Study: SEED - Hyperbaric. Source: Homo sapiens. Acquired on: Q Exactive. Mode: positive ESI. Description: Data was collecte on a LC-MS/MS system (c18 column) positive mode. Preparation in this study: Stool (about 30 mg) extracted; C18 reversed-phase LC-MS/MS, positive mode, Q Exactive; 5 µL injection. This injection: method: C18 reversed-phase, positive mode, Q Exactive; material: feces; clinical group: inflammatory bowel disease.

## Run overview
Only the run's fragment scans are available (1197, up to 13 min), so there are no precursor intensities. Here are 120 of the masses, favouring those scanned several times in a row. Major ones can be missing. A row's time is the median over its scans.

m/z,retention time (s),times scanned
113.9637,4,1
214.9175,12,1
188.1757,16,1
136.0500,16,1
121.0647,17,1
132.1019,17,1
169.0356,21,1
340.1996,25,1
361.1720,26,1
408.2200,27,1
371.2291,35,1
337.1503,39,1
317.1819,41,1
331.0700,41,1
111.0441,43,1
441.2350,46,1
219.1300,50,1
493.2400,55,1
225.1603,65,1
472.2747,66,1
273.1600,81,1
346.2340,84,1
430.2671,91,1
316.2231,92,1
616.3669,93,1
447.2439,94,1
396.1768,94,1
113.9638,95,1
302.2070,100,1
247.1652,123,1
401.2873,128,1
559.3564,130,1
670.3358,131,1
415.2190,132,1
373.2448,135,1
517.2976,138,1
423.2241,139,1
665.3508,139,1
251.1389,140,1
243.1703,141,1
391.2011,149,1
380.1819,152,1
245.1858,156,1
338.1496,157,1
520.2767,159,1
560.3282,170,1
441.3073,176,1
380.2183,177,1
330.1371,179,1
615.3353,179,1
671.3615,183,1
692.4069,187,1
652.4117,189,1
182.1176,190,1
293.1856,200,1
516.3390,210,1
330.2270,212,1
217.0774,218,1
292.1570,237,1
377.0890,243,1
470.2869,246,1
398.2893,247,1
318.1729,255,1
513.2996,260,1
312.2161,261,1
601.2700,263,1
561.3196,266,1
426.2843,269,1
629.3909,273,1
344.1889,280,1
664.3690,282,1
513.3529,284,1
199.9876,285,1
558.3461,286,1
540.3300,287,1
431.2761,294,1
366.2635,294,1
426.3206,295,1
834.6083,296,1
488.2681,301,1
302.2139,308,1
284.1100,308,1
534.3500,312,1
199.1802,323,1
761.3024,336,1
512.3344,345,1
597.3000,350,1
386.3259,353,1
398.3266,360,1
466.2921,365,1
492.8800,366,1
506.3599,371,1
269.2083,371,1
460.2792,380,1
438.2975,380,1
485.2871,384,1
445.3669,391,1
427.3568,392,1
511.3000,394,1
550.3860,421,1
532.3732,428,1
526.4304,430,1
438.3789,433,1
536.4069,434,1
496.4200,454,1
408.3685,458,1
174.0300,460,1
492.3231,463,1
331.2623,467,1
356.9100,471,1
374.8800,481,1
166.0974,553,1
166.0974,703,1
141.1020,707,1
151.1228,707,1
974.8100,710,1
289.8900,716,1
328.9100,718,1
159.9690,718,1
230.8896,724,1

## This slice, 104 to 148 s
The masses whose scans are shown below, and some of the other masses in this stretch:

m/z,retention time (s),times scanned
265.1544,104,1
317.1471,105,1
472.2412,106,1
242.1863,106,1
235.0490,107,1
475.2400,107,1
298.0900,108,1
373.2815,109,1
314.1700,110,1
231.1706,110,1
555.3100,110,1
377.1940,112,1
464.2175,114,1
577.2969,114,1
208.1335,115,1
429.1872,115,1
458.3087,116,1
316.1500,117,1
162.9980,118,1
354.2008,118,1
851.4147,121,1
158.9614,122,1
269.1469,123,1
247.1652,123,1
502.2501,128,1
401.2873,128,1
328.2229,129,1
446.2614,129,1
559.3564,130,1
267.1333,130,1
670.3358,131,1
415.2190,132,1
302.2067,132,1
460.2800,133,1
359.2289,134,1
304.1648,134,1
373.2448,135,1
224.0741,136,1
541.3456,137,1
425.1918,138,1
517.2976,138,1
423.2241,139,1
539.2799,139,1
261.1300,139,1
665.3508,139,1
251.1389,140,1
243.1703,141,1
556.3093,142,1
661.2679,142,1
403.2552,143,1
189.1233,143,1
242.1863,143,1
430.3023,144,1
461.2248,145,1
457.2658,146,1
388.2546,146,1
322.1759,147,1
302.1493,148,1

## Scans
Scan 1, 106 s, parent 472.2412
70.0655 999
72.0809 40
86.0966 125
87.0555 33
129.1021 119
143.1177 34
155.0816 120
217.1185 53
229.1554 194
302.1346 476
Low-mass fragments fit 155.0816 C7H11N2O2+, 129.1021 C6H13N2O+, 86.0966 C5H12N+, 70.0655 C4H8N+. Often a marker: 70.0655 (proline immonium); isomers are possible. No formula scored well. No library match.

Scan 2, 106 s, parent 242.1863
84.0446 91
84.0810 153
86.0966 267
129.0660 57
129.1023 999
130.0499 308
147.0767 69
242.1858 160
The ion is C12H24N3O2+. (p = 0.98). Class: Carboxylic acids and derivatives.
Possible structures (probability): isoleucyl-lysine, CCC(C)C(N)C(=O)NC(CCCCN)C(=O)O as [M+H-H2O]+: 0.08; 3-(4-aminobutyl)-6-(2-methylpropyl)piperazine-2,5-dione, CC(C)CC1NC(=O)C(CCCCN)NC1=O as [M+H]+: 0.08; not listed: 0.84
Fragment ions: 84.0446 C4H6NO+; 84.0810 C5H10N+; 86.0966 C5H12N+; 129.0660 C5H9N2O2+; 129.1023 C6H13N2O+; 242.1858 C12H24N3O2+ (precursor)

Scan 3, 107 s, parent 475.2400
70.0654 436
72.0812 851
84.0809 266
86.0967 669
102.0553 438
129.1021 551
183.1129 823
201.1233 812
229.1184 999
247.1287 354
Likely formula C20H34N4O9 ([M+H]+, ion C20H35N4O9+). (p = 0.96). Class: Polypeptides.
Possible structures for C20H34N4O9 [M+H]+ (probability): CC(C)C(NC(=O)C(CCC(=O)O)NC(=O)C(NC(=O)C(N)CCC(=O)O)C(C)C)C(=O)O (in silico): 0.13; not listed: 0.87
Fragment ions: 70.0654 C4H8N+; 72.0812 C4H10N+; 84.0809 C5H10N+; 86.0967 C5H12N+; 102.0553 C4H8NO2+; 129.1021 C6H13N2O+; 183.1129 C9H15N2O2+; 201.1233 C9H17N2O3+; 229.1184 C10H17N2O4+; 247.1287 C10H19N2O5+

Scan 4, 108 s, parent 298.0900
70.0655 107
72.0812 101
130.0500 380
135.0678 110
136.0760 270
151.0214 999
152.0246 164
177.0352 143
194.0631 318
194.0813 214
Low-mass fragments fit 136.0760 C8H10NO+, 130.0500 C5H8NO3+, 72.0812 C4H10N+, 70.0655 C4H8N+. Often a marker: 136.0760 (tyrosine immonium); isomers are possible. No formula scored well. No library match.

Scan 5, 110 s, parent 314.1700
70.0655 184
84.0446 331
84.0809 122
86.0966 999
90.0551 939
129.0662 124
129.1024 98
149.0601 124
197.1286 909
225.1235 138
The ion is C14H24N3O5+. (p = 1.00).
Fragment ions: 70.0655 C4H8N+; 84.0446 C4H6NO+; 84.0809 C5H10N+; 86.0966 C5H12N+; 90.0551 C3H8NO2+; 129.0662 C5H9N2O2+; 129.1024 C6H13N2O+; 149.0601 C9H9O2+; 197.1286 C10H17N2O2+; 225.1235 C11H17N2O3+ loss of C3H7NO2

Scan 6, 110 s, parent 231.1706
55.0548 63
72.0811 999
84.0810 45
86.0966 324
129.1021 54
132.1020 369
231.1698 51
Likely formula C11H22N2O3 ([M+H]+, ion C11H23N2O3+). (p = 0.98). Class: Carboxylic acids and derivatives.
Possible structures for C11H22N2O3 [M+H]+ (probability): Valylleucine, CC(C)CC(NC(=O)C(N)C(C)C)C(=O)O: 0.08; ValylIsoleucine, CCC(C)C(NC(=O)C(N)C(C)C)C(=O)O: 0.05; not listed: 0.87
Fragment ions: 55.0548 C4H7+; 72.0811 C4H10N+; 84.0810 C5H10N+; 86.0966 C5H12N+; 129.1021 C6H13N2O+; 132.1020 C6H14NO2+ loss of C5H9NO; 231.1698 C11H23N2O3+ (precursor)

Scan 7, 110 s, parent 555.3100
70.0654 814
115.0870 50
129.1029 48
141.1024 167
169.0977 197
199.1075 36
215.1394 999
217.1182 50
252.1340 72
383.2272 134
Low-mass fragments fit 169.0977 C8H13N2O2+, 141.1024 C7H13N2O+, 115.0870 C5H11N2O+, 70.0654 C4H8N+. Often a marker: 70.0654 (proline immonium); isomers are possible. No formula scored well. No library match.

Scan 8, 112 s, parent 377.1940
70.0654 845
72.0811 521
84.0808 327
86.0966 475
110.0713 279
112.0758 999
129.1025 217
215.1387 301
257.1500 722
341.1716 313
Low-mass fragments fit 129.1025 C6H13N2O+, 112.0758 C6H10NO+, 110.0713 C5H8N3+, 86.0966 C5H12N+, 84.0808 C5H10N+, 72.0811 C4H10N+, 70.0654 C4H8N+. Often a marker: 110.0713 (histidine immonium), 86.0966 (leucine or isoleucine immonium), 84.0808 (lysine or pipecolate immonium); isomers are possible. No formula scored well. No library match.

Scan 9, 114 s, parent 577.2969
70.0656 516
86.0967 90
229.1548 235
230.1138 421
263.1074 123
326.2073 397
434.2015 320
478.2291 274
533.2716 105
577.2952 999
Tentative composition C25H42N6NaO8+. Another ion of the same compound would help confirm this. (p = 0.64).
Fragment ions: 70.0656 C4H8N+; 86.0967 C5H12N+; 229.1548 C11H21N2O3+; 230.1138 C9H16N3O4+; 326.2073 C16H28N3O4+; 434.2015 C18H29N5NaO6+; 577.2952 C25H42N6NaO8+ (precursor)

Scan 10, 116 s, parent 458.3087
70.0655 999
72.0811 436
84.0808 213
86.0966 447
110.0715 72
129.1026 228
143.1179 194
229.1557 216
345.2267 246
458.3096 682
Likely formula C20H39N7O5 ([M+H]+, ion C20H40N7O5+). (p = 0.93).
Fragment ions: 70.0655 C4H8N+; 72.0811 C4H10N+; 84.0808 C5H10N+; 86.0966 C5H12N+; 110.0715 C5H8N3+; 129.1026 C6H13N2O+; 143.1179 C7H15N2O+; 458.3096 C20H40N7O5+ (precursor)

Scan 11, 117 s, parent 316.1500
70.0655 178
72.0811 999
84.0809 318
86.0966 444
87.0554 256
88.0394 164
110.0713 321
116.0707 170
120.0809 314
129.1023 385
Likely formula C13H21N3O6 ([M+H]+, ion C13H22N3O6+). (p = 0.80).
Possible structures for C13H21N3O6 [M+H]+ (probability): Clavamycin D, CC(C)C(N)C(=O)NC(C(=O)O)C(O)C1CN2C(=O)CC2O1: 0.39; not listed: 0.61
Fragment ions: 70.0655 C4H8N+; 72.0811 C4H10N+; 84.0809 C5H10N+; 86.0966 C5H12N+; 87.0554 C3H7N2O+; 88.0394 C3H6NO2+; 110.0713 C5H8N3+; 116.0707 C5H10NO2+; 120.0809 C8H10N+; 129.1023 C6H13N2O+

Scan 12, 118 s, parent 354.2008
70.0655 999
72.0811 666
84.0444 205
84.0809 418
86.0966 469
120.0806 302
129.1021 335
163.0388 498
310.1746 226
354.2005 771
Likely formula C15H29N3O5 ([M+Na]+, ion C15H29N3NaO5+). (p = 0.91).
Fragment ions: 70.0655 C4H8N+; 72.0811 C4H10N+; 84.0444 C4H6NO+; 84.0809 C5H10N+; 86.0966 C5H12N+; 120.0806 C8H10N+; 129.1021 C6H13N2O+; 163.0388 C9H7O3+; 310.1746 C13H25N3NaO4+ loss of C2H4O; 354.2005 C15H29N3NaO5+ (precursor)

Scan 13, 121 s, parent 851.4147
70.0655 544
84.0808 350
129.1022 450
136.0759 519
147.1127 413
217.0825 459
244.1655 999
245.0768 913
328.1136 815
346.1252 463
Tentative composition C36H60N8NaO14+. Another ion of the same compound would help confirm this. (p = 0.51).
Fragment ions: 70.0655 C4H8N+; 84.0808 C5H10N+; 129.1022 C6H13N2O+; 136.0759 C8H10NO+; 147.1127 C6H15N2O2+; 244.1655 C11H22N3O3+; 245.0768 C9H13N2O6+

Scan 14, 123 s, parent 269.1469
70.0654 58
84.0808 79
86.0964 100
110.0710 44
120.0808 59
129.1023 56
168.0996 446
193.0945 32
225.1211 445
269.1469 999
Likely formula C11H22N2O4 ([M+Na]+, ion C11H22N2NaO4+). (p = 0.78). Class: Carboxylic acids and derivatives.
Fragment ions: 70.0654 C4H8N+; 84.0808 C5H10N+; 86.0964 C5H12N+; 120.0808 C8H10N+; 129.1023 C6H13N2O+; 168.0996 C7H15NNaO2+; 193.0945 C8H14N2NaO2+ loss of C3H8O2; 225.1211 C9H18N2NaO3+ loss of C2H4O; 269.1469 C11H22N2NaO4+ (precursor)

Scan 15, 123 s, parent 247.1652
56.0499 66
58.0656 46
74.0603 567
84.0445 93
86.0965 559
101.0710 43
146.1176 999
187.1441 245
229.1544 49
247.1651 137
Comes out with scan 14, and together they fit one molecule, C11H22N2O4, as [M+Na]+ there and [M+H]+ here. That would make the ion C11H23N2O4+.
Fragment ions: 56.0499 C3H6N+; 58.0656 C3H8N+; 74.0603 C3H8NO+; 84.0445 C4H6NO+; 86.0965 C5H12N+; 101.0710 C4H9N2O+; 146.1176 C7H16NO2+; 187.1441 C9H19N2O2+ loss of C2H4O2; 229.1544 C11H21N2O3+ loss of H2O; 247.1651 C11H23N2O4+ (precursor)

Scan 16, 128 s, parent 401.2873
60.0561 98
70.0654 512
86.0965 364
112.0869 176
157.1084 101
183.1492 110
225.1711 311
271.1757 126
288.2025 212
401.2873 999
Likely formula C18H36N6O4 ([M+H]+, ion C18H37N6O4+). (p = 0.98). Class: Polypeptides.
Possible structures for C18H36N6O4 [M+H]+ (probability): Arg-Ile-Ile, CCC(C)C(NC(=O)C(NC(=O)C(N)CCCN=C(N)N)C(C)CC)C(=O)O: 0.08; Arg-Ile-Leu, CCC(C)C(NC(=O)C(N)CCCN=C(N)N)C(=O)NC(CC(C)C)C(=O)O: 0.04; Arg-Leu-Ile, CCC(C)C(NC(=O)C(CC(C)C)NC(=O)C(N)CCCN=C(N)N)C(=O)O: 0.04; not listed: 0.84
Fragment ions: 70.0654 C4H8N+; 86.0965 C5H12N+; 112.0869 C5H10N3+; 157.1084 C6H13N4O+; 183.1492 C10H19N2O+; 225.1711 C11H21N4O+; 271.1757 C12H23N4O3+; 288.2025 C12H26N5O3+; 401.2873 C18H37N6O4+ (precursor)

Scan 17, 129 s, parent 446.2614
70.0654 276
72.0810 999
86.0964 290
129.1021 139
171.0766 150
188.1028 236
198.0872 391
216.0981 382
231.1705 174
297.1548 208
Likely formula C19H35N5O7 ([M+H]+, ion C19H36N5O7+). (p = 0.98).
Possible structures for C19H35N5O7 [M+H]+ (probability): CC(C)CC(NC(=O)C(NC(=O)C(NC(=O)C(N)CC(N)=O)C(C)O)C(C)C)C(=O)O (in silico): 0.17; CCC(C)C(NC(=O)C(NC(=O)C(NC(=O)C(N)CC(N)=O)C(C)O)C(C)C)C(=O)O (in silico): 0.04; not listed: 0.79
Fragment ions: 70.0654 C4H8N+; 72.0810 C4H10N+; 86.0964 C5H12N+; 129.1021 C6H13N2O+; 171.0766 C7H11N2O3+; 188.1028 C7H14N3O3+; 198.0872 C8H12N3O3+; 216.0981 C8H14N3O4+; 231.1705 C11H23N2O3+; 297.1548 C13H21N4O4+

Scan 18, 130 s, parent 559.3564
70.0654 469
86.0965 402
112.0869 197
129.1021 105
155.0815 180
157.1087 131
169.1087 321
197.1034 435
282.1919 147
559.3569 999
Likely formula C24H46N8O7 ([M+H]+, ion C24H47N8O7+). (p = 0.97).
Possible structures for C24H46N8O7 [M+H]+ (probability): CC(C)CC(NC(=O)CNC(=O)C(N)CCCNC(=N)N)C(=O)NC(CC(C)C)C(=O)NC(C(=O)O)C(C)O (in silico): 0.06; CCC(C)C(NC(=O)CNC(=O)C(N)CCCNC(=N)N)C(=O)NC(C(=O)NC(C(=O)O)C(C)O)C(C)CC (in silico): 0.04; not listed: 0.90
Fragment ions: 70.0654 C4H8N+; 86.0965 C5H12N+; 112.0869 C5H10N3+; 129.1021 C6H13N2O+; 155.0815 C7H11N2O2+; 157.1087 C6H13N4O+; 169.1087 C7H13N4O+; 197.1034 C8H13N4O2+; 559.3569 C24H47N8O7+ (precursor)

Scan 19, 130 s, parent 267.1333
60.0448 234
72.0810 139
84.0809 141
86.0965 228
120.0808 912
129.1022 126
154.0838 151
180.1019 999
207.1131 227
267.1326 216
Level 3: related to the [M+H]+ ion of Ser-phe, NC(CO)C(=O)NC(Cc1ccccc1)C(=O)O, with +CH2 (+14.0157 Da). So [M+H]+ of C13H18N2O4. Reads as one more CH2 (methylated form or homolog). The scaffold is a hypothesis.
Fragment ions: 60.0448 C2H6NO+; 72.0810 C4H10N+; 84.0809 C5H10N+; 86.0965 C5H12N+; 120.0808 C8H10N+; 129.1022 C6H13N2O+; 180.1019 C10H14NO2+ loss of C3H5NO2; 207.1131 C11H15N2O2+ loss of C2H4O2; 267.1326 C13H19N2O4+ (precursor)

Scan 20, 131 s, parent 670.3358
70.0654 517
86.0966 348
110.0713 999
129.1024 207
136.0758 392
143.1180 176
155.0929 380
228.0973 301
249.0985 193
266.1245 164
Low-mass fragments fit 155.0929 C6H11N4O+, 143.1180 C7H15N2O+, 136.0758 C8H10NO+, 129.1024 C6H13N2O+, 110.0713 C5H8N3+, 86.0966 C5H12N+, 70.0654 C4H8N+. Often a marker: 136.0758 (tyrosine immonium), 110.0713 (histidine immonium), 86.0966 (leucine or isoleucine immonium); isomers are possible. No formula scored well. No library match.

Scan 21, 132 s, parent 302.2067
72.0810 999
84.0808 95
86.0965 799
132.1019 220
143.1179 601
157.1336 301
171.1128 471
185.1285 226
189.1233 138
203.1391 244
Likely formula C14H27N3O4 ([M+H]+, ion C14H28N3O4+). (p = 0.99).
Possible structures for C14H27N3O4 [M+H]+ (probability): Ala-Ile-Val, CCC(C)C(NC(=O)C(C)N)C(=O)NC(C(=O)O)C(C)C: 0.08; Ala-Val-Ile, CCC(C)C(NC(=O)C(NC(=O)C(C)N)C(C)C)C(=O)O: 0.07; not listed: 0.85
Fragment ions: 72.0810 C4H10N+; 84.0808 C5H10N+; 86.0965 C5H12N+; 132.1019 C6H14NO2+; 143.1179 C7H15N2O+; 157.1336 C8H17N2O+; 171.1128 C8H15N2O2+; 185.1285 C9H17N2O2+; 189.1233 C8H17N2O3+; 203.1391 C9H19N2O3+ loss of C5H9NO

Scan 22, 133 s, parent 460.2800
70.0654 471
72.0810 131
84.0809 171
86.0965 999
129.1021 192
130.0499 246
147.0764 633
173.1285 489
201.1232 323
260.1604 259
Tentative formulas, best first: C25H38N3O5+, score 0.66. Top candidate: [M+H]+ of C25H37N3O5. Assuming C25H38N3O5+: peaks explained: 260.1604 C11H22N3O4+, 201.1232 C9H17N2O3+, 173.1285 C8H17N2O2+, 147.0764 C5H11N2O3+, 130.0499 C5H8NO3+, 129.1021 C6H13N2O+, 86.0965 C5H12N+, 84.0809 C5H10N+, 72.0810 C4H10N+, 70.0654 C4H8N+. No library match.

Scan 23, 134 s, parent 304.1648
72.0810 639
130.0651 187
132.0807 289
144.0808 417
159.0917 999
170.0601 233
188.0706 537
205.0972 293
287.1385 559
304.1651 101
C16H21N3O3, [M+H]+: Val-trp or an isomer (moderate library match). CC(C)C(N)C(=O)NC(Cc1c[nH]c2ccccc12)C(=O)O. Compound class: Organic acids and derivatives / Carboxylic acids and derivatives.
Fragment ions: 72.0810 C4H10N+; 130.0651 C9H8N+; 132.0807 C9H10N+; 144.0808 C10H10N+; 159.0917 C10H11N2+; 170.0601 C11H8NO+; 188.0706 C11H10NO2+; 205.0972 C11H13N2O2+ loss of C5H9NO; 287.1385 C16H19N2O3+ loss of NH3; 304.1651 C16H22N3O3+ (precursor)

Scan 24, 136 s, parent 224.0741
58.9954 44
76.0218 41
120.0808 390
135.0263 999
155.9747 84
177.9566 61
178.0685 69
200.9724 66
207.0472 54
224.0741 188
[M+H]+ of C11H13NO2S; best candidate, uncertain: 2-benzyl-1,3-thiazolidine-4-carboxylic acid, O=C(O)C1CSC(Cc2ccccc2)N1. (p = 0.67). Class: Carboxylic acids and derivatives.
Possible structures for C11H13NO2S [M+H]+ (probability): 2-benzyl-1,3-thiazolidine-4-carboxylic acid, O=C(O)C1CSC(Cc2ccccc2)N1: 0.67; 2-(4-methylphenyl)-1,3-thiazolidine-4-carboxylic acid, Cc1ccc(C2NC(C(=O)O)CS2)cc1: 0.04; not listed: 0.29
Fragment ions: 58.9954 C2H3S+; 76.0218 C2H6NS+; 120.0808 C8H10N+; 135.0263 C8H7S+ loss of C3H7NO2; 178.0685 C10H12NS+ loss of CH2O2; 207.0472 C11H11O2S+ loss of NH3; 224.0741 C11H14NO2S+ (precursor)

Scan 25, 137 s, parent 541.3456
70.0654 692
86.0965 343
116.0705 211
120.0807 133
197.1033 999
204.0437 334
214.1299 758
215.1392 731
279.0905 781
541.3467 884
Low-mass fragments fit 120.0807 C8H10N+, 116.0705 C5H10NO2+, 86.0965 C5H12N+, 70.0654 C4H8N+. Often a marker: 86.0965 (leucine or isoleucine immonium), 70.0654 (proline immonium); isomers are possible. No formula scored well. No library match.

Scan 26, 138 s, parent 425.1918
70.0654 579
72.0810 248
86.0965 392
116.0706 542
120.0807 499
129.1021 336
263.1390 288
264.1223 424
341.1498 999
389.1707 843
Likely formula C20H28N2O8 ([M+H]+, ion C20H29N2O8+). (p = 0.93). Class: Carboxylic acids and derivatives.
Possible structures for C20H28N2O8 [M+H]+ (probability): O=C(CNC(Cc1ccccc1)C(=O)N1CCCC1C(=O)O)C(O)C(O)C(O)CO (in silico): 0.13; O=C(O)C1CCCN1C(=O)C(Cc1ccccc1)NCC1(O)OC(CO)C(O)C1O (in silico): 0.04; not listed: 0.83
Fragment ions: 70.0654 C4H8N+; 72.0810 C4H10N+; 86.0965 C5H12N+; 116.0706 C5H10NO2+; 120.0807 C8H10N+; 129.1021 C6H13N2O+; 263.1390 C14H19N2O3+; 264.1223 C14H18NO4+; 341.1498 C19H21N2O4+; 389.1707 C20H25N2O6+ loss of 2 H2O

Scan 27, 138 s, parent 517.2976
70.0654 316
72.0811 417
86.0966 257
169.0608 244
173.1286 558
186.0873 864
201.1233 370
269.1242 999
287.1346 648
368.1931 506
Tentatively CC(C)CC(NC(=O)C(NC(=O)C(NC(=O)C(CC(N)=O)NC(=O)C(C)N)C(C)O)C(C)C)C(=O)O or a related isomer (C22H40N6O8, [M+H]+). (p = 0.51). Class: Carboxylic acids and derivatives.
Possible structures for C22H40N6O8 [M+H]+ (probability): CC(C)CC(NC(=O)C(NC(=O)C(NC(=O)C(CC(N)=O)NC(=O)C(C)N)C(C)O)C(C)C)C(=O)O: 0.11; not listed: 0.89
Fragment ions: 70.0654 C4H8N+; 72.0811 C4H10N+; 86.0966 C5H12N+; 169.0608 C7H9N2O3+; 173.1286 C8H17N2O2+; 186.0873 C7H12N3O3+; 201.1233 C9H17N2O3+; 269.1242 C11H17N4O4+; 287.1346 C11H19N4O5+; 368.1931 C16H26N5O5+

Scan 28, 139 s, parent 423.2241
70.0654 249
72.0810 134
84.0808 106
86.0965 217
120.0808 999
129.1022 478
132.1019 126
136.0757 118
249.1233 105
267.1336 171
Likely formula C20H30N4O6 ([M+H]+, ion C20H31N4O6+). (p = 0.96).
Fragment ions: 70.0654 C4H8N+; 72.0810 C4H10N+; 84.0808 C5H10N+; 86.0965 C5H12N+; 120.0808 C8H10N+; 129.1022 C6H13N2O+; 132.1019 C6H14NO2+; 136.0757 C8H10NO+; 249.1233 C13H17N2O3+; 267.1336 C13H19N2O4+

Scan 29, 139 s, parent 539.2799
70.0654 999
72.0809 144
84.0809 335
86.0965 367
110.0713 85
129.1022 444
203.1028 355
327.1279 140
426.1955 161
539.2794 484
Elutes with scan 27, and together they fit one molecule, C22H40N6O8, as [M+H]+ there and [M+Na]+ here. From this scan alone: Low-mass fragments fit 129.1022 C6H13N2O+, 110.0713 C5H8N3+, 86.0965 C5H12N+, 84.0809 C5H10N+, 72.0809 C4H10N+, 70.0654 C4H8N+. Often a marker: 86.0965 (leucine or isoleucine immonium), 84.0809 (lysine or pipecolate immonium), 70.0654 (proline immonium); isomers are possible. No formula scored well. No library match.

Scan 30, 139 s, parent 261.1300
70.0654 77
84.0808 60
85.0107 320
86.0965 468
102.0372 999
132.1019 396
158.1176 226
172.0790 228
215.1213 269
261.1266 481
No formula scored well. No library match.

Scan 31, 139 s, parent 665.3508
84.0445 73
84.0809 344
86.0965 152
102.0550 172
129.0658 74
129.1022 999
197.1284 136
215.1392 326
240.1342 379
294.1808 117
Likely formula C31H48N6O10 ([M+H]+, ion C31H49N6O10+). (p = 0.99). Class: Carboxylic acids and derivatives.
Possible structures for C31H48N6O10 [M+H]+ (probability): CCC(C)C(NC(=O)C(N)CCC(=O)O)C(=O)NC(CCC(=O)O)C(=O)NC(CCCCN)C(=O)NC(Cc1ccccc1)C(=O)O (in silico): 0.21; not listed: 0.79
Fragment ions: 84.0445 C4H6NO+; 84.0809 C5H10N+; 86.0965 C5H12N+; 102.0550 C4H8NO2+; 129.0658 C5H9N2O2+; 129.1022 C6H13N2O+; 197.1284 C10H17N2O2+; 215.1392 C10H19N2O3+; 240.1342 C11H18N3O3+; 294.1808 C15H24N3O3+

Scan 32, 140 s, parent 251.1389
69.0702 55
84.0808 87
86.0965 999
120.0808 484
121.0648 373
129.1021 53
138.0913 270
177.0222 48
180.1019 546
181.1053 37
Likely formula C13H18N2O3 ([M+H]+, ion C13H19N2O3+). (p = 0.98). Class: Carboxylic acids and derivatives.
Possible structures for C13H18N2O3 [M+H]+ (probability): COC(=O)C(Cc1ccccc1)NC(=O)C(C)N: 0.37; not listed: 0.63
Fragment ions: 69.0702 C5H9+; 84.0808 C5H10N+; 86.0965 C5H12N+; 120.0808 C8H10N+; 121.0648 C8H9O+; 129.1021 C6H13N2O+; 138.0913 C8H12NO+; 180.1019 C10H14NO2+ loss of C3H5NO

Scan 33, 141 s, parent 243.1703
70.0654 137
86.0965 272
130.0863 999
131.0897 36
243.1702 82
Likely formula C12H22N2O3 ([M+H]+, ion C12H23N2O3+). (p = 0.98). Class: Carboxylic acids and derivatives.
Fragment ions: 70.0654 C4H8N+; 86.0965 C5H12N+; 130.0863 C6H12NO2+; 243.1702 C12H23N2O3+ (precursor)

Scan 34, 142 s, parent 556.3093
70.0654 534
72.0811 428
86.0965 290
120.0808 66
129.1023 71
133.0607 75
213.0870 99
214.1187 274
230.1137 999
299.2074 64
Likely formula C24H41N7O8 ([M+H]+, ion C24H42N7O8+). (p = 0.98). Class: Polypeptides.
Fragment ions: 70.0654 C4H8N+; 72.0811 C4H10N+; 86.0965 C5H12N+; 120.0808 C8H10N+; 129.1023 C6H13N2O+; 133.0607 C4H9N2O3+; 213.0870 C9H13N2O4+; 214.1187 C9H16N3O3+; 230.1137 C9H16N3O4+; 299.2074 C14H27N4O3+

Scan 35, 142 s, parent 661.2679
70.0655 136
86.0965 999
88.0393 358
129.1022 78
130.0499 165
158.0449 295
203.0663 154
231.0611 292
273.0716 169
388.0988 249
Likely formula C26H40N6O14 ([M+H]+, ion C26H41N6O14+). (p = 0.93). Class: Carboxylic acids and derivatives.
Possible structures for C26H40N6O14 [M+H]+ (probability): CCC(C)C(NC(=O)C(CC(=O)O)NC(=O)C(CC(=O)O)NC(=O)C(CC(=O)O)NC(C)=O)C(=O)NC(C)C(=O)NC(C)C(=O)O (in silico): 0.20; not listed: 0.80
Fragment ions: 70.0655 C4H8N+; 86.0965 C5H12N+; 88.0393 C3H6NO2+; 129.1022 C6H13N2O+; 130.0499 C5H8NO3+; 158.0449 C6H8NO4+; 203.0663 C7H11N2O5+; 231.0611 C8H11N2O6+; 273.0716 C10H13N2O7+; 388.0988 C14H18N3O10+

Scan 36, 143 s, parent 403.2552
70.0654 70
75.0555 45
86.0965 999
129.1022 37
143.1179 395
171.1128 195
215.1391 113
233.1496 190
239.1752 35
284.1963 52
Likely formula C18H34N4O6 ([M+H]+, ion C18H35N4O6+). (p = 0.99). Class: Polypeptides.
Fragment ions: 70.0654 C4H8N+; 75.0555 C2H7N2O+; 86.0965 C5H12N+; 143.1179 C7H15N2O+; 171.1128 C8H15N2O2+; 215.1391 C10H19N2O3+; 233.1496 C10H21N2O4+; 284.1963 C14H26N3O3+

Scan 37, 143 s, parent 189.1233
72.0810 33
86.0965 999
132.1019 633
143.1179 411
Likely formula C8H16N2O3 ([M+H]+, ion C8H17N2O3+). (p = 0.98). Class: Carboxylic acids and derivatives.
Possible structures for C8H16N2O3 [M+H]+ (probability): Gly-Ile, CCC(C)C(NC(=O)CN)C(=O)O: 0.08; Gly-Leu, CC(C)CC(NC(=O)CN)C(=O)O: 0.08; not listed: 0.84
Fragment ions: 86.0965 C5H12N+; 132.1019 C6H14NO2+ loss of C2H3NO; 143.1179 C7H15N2O+ loss of CH2O2

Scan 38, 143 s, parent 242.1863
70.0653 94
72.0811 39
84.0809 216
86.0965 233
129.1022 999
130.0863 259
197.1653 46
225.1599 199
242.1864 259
The ion is C12H24N3O2+. (p = 0.98). Class: Carboxylic acids and derivatives.
Possible structures (probability): isoleucyl-lysine, CCC(C)C(N)C(=O)NC(CCCCN)C(=O)O as [M+H-H2O]+: 0.08; 3-(4-aminobutyl)-6-(2-methylpropyl)piperazine-2,5-dione, CC(C)CC1NC(=O)C(CCCCN)NC1=O as [M+H]+: 0.08; not listed: 0.84
Fragment ions: 70.0653 C4H8N+; 84.0809 C5H10N+; 86.0965 C5H12N+; 129.1022 C6H13N2O+; 130.0863 C6H12NO2+; 197.1653 C11H21N2O+ loss of CH3NO; 225.1599 C12H21N2O2+ loss of NH3; 242.1864 C12H24N3O2+ (precursor)

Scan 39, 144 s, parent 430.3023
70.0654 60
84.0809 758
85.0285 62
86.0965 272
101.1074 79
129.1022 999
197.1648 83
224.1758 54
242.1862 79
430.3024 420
Likely formula C20H39N5O5 ([M+H]+, ion C20H40N5O5+). (p = 0.98).
Fragment ions: 70.0654 C4H8N+; 84.0809 C5H10N+; 85.0285 C4H5O2+; 86.0965 C5H12N+; 101.1074 C5H13N2+; 129.1022 C6H13N2O+; 197.1648 C11H21N2O+; 224.1758 C12H22N3O+; 242.1862 C12H24N3O2+; 430.3024 C20H40N5O5+ (precursor)

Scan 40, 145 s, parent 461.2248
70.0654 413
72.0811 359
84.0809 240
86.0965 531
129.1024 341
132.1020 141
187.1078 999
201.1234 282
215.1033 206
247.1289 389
Likely formula C19H32N4O9 ([M+H]+, ion C19H33N4O9+). (p = 0.99). Class: Polypeptides.
Fragment ions: 70.0654 C4H8N+; 72.0811 C4H10N+; 84.0809 C5H10N+; 86.0965 C5H12N+; 129.1024 C6H13N2O+; 132.1020 C6H14NO2+; 187.1078 C8H15N2O3+; 201.1234 C9H17N2O3+; 215.1033 C9H15N2O4+; 247.1289 C10H19N2O5+

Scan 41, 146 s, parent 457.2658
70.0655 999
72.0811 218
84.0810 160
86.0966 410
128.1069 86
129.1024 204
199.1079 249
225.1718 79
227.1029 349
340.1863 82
Likely formula C21H36N4O7 ([M+H]+, ion C21H37N4O7+). (p = 0.96).
Fragment ions: 70.0655 C4H8N+; 72.0811 C4H10N+; 84.0810 C5H10N+; 86.0966 C5H12N+; 128.1069 C7H14NO+; 129.1024 C6H13N2O+; 199.1079 C9H15N2O3+; 225.1718 C11H21N4O+; 227.1029 C10H15N2O4+; 340.1863 C16H26N3O5+

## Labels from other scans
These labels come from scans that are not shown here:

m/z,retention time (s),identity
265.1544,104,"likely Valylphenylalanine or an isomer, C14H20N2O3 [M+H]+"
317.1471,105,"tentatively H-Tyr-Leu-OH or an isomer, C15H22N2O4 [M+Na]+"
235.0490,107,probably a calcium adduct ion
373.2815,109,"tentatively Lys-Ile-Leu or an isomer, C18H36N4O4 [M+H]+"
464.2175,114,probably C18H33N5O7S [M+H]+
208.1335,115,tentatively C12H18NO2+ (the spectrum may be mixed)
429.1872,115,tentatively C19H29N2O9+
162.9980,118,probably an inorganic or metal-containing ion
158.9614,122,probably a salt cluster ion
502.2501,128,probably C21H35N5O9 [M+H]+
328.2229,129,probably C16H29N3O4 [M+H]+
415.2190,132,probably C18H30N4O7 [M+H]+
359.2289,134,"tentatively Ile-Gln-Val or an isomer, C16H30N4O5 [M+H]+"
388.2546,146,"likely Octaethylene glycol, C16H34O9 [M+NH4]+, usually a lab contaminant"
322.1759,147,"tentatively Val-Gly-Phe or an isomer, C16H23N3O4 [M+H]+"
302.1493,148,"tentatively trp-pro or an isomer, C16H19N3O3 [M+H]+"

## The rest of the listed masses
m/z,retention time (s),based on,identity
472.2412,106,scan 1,unlabelled
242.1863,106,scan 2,C12H24N3O2+
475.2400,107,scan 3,probably C20H34N4O9 [M+H]+
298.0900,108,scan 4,unlabelled
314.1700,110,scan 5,C14H24N3O5+
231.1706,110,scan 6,probably C11H22N2O3 [M+H]+
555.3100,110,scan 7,unlabelled
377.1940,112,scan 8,unlabelled
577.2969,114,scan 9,tentatively C25H42N6NaO8+
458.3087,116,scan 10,probably C20H39N7O5 [M+H]+
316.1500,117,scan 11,probably C13H21N3O6 [M+H]+
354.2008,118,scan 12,probably C15H29N3O5 [M+Na]+
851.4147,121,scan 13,tentatively C36H60N8NaO14+
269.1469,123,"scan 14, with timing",probably [M+Na]+ of the molecule that gives 247.1652 (C11H22N2O4)
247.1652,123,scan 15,probably C11H22N2O4 [M+H]+
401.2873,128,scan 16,probably C18H36N6O4 [M+H]+
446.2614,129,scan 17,probably C19H35N5O7 [M+H]+
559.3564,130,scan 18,probably C24H46N8O7 [M+H]+
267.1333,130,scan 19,probably C13H18N2O4 [M+H]+
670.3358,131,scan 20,unlabelled
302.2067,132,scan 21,probably C14H27N3O4 [M+H]+
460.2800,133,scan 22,unlabelled
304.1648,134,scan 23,"tentatively Val-trp or an isomer, C16H21N3O3 [M+H]+"
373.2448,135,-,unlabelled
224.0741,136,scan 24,"tentatively 2-benzyl-1,3-thiazolidine-4-carboxylic acid, C11H13NO2S [M+H]+"
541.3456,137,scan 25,unlabelled
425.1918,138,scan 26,probably C20H28N2O8 [M+H]+
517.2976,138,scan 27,"tentatively CC(C)CC(NC(=O)C(NC(=O)C(NC(=O)C(CC(N)=O)NC(=O)C(C)N)C(C)O)C(C)C)C(=O)O or an isomer, C22H40N6O8 [M+H]+"
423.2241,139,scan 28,probably C20H30N4O6 [M+H]+
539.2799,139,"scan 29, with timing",probably [M+Na]+ of the molecule that gives 517.2976 (C22H40N6O8)
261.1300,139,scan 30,unlabelled
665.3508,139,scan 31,probably C31H48N6O10 [M+H]+
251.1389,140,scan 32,probably C13H18N2O3 [M+H]+
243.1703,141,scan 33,probably C12H22N2O3 [M+H]+
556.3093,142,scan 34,probably C24H41N7O8 [M+H]+
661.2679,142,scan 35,probably C26H40N6O14 [M+H]+
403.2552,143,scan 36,probably C18H34N4O6 [M+H]+
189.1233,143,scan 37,probably C8H16N2O3 [M+H]+
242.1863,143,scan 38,C12H24N3O2+
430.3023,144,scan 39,probably C20H39N5O5 [M+H]+
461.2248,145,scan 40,probably C19H32N4O9 [M+H]+
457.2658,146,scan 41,probably C21H36N4O7 [M+H]+

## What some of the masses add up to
- At 123 s, 2 masses probably come from one molecule, C11H22N2O4: 247.1652 [M+H]+ and 269.1469 [M+Na]+.
- At 138 s, 2 masses probably come from one molecule, tentatively CC(C)CC(NC(=O)C(NC(=O)C(NC(=O)C(CC(N)=O)NC(=O)C(C)N)C(C)O)C(C)C)C(=O)O or an isomer (C22H40N6O8): 517.2976 [M+H]+ and 539.2799 [M+Na]+.